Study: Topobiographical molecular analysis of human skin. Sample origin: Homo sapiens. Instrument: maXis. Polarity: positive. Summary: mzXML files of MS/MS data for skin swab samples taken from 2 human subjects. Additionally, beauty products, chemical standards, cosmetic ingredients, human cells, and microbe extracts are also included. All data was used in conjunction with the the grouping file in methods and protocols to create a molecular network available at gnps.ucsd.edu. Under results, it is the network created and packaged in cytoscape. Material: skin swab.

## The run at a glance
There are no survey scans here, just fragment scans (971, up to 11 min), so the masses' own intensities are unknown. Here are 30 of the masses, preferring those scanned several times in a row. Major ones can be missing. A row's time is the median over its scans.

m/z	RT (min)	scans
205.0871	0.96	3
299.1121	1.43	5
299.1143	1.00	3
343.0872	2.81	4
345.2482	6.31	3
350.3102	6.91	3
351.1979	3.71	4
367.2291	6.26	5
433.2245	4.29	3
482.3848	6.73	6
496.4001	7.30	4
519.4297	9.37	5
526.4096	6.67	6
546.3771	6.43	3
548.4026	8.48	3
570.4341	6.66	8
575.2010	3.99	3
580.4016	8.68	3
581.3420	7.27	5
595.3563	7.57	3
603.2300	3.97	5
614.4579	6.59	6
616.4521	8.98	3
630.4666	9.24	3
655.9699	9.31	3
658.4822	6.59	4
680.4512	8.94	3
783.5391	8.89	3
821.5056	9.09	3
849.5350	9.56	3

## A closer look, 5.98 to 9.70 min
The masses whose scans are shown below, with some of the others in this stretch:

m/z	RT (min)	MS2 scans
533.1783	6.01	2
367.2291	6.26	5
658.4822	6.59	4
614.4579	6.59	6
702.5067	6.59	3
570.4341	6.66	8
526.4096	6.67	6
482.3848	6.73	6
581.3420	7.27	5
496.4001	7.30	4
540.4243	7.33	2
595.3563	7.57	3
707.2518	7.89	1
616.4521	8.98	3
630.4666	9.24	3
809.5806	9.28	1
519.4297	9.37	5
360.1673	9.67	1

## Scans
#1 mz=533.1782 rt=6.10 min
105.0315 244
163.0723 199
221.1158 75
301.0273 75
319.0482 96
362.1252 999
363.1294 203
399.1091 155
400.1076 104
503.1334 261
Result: Ion formula probably C30H29O9+. Another ion of the same compound would help confirm this. (p = 0.60).
Peak formulas, by exact mass:
  m/z 105.0315 C7H5O+
  m/z 221.1158 C13H17O3+
  m/z 399.1091 C21H19O8+
  m/z 503.1334 C28H23O9+ (C2H6 lost)

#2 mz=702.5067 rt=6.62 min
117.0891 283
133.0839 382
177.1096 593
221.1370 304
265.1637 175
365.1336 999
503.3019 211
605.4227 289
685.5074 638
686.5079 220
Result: Ion formula probably C38H73NO8P+. The call may need more than this one scan. (p = 0.62).
Peak formulas, by exact mass:
  m/z 117.0891 C6H13O2+

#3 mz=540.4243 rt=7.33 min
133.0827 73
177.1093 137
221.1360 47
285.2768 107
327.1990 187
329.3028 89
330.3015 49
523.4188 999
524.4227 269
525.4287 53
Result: Ion formula probably C31H58NO6+. The call may need more than this one scan. (p = 0.64).
Peak formulas, by exact mass:
  m/z 285.2768 C18H37O2+
  m/z 329.3028 C20H41O3+
  m/z 330.3015 C19H40NO3+

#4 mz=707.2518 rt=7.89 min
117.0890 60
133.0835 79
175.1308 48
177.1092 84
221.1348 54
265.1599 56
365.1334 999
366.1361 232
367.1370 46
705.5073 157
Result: Ion formula probably C32H44NaO16+. (p = 0.81).
Peak formulas, by exact mass:
  m/z 117.0890 C6H13O2+
  m/z 133.0835 C6H13O3+
  m/z 175.1308 C9H19O3+
  m/z 177.1092 C8H17O4+
  m/z 221.1348 C10H21O5+

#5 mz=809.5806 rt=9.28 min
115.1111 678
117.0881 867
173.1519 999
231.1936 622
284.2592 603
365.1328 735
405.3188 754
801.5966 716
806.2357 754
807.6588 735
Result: A weak lead: PE 40:6, C45H78NO8P, [M+NH4]+.

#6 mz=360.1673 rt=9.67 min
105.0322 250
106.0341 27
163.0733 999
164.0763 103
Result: Ion formula probably C16H26NO8+. This scan alone may not settle the call. (p = 0.74).
Peak formulas, by exact mass:
  m/z 105.0322 C7H5O+
  m/z 163.0733 C10H11O2+

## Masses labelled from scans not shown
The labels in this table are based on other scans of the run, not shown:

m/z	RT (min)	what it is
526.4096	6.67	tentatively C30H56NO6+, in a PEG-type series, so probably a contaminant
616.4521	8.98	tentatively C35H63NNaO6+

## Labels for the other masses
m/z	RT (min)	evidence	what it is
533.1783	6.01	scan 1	tentatively C30H29O9+
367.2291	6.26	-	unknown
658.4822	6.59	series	likely an ethoxylated polymer, in a series 44.026 Da apart in neutral mass
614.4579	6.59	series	likely an ethoxylated polymer, in a series 44.026 Da apart in neutral mass
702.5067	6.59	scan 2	tentatively C38H73NO8P+, in a PEG-type series, so probably a contaminant
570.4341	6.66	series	likely an ethoxylated polymer, in a series 44.026 Da apart in neutral mass
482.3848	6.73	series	likely an ethoxylated polymer, in a series 44.026 Da apart in neutral mass
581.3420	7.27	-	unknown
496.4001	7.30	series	likely an ethoxylated polymer, in a series 44.026 Da apart in neutral mass
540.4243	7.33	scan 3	tentatively C31H58NO6+, in a PEG-type series, so probably a contaminant
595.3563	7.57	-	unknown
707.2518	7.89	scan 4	tentatively C32H44NaO16+
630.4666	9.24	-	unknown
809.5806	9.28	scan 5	tentatively PE 40:6, C45H78NO8P [M+NH4]+
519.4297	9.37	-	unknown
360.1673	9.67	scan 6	tentatively C16H26NO8+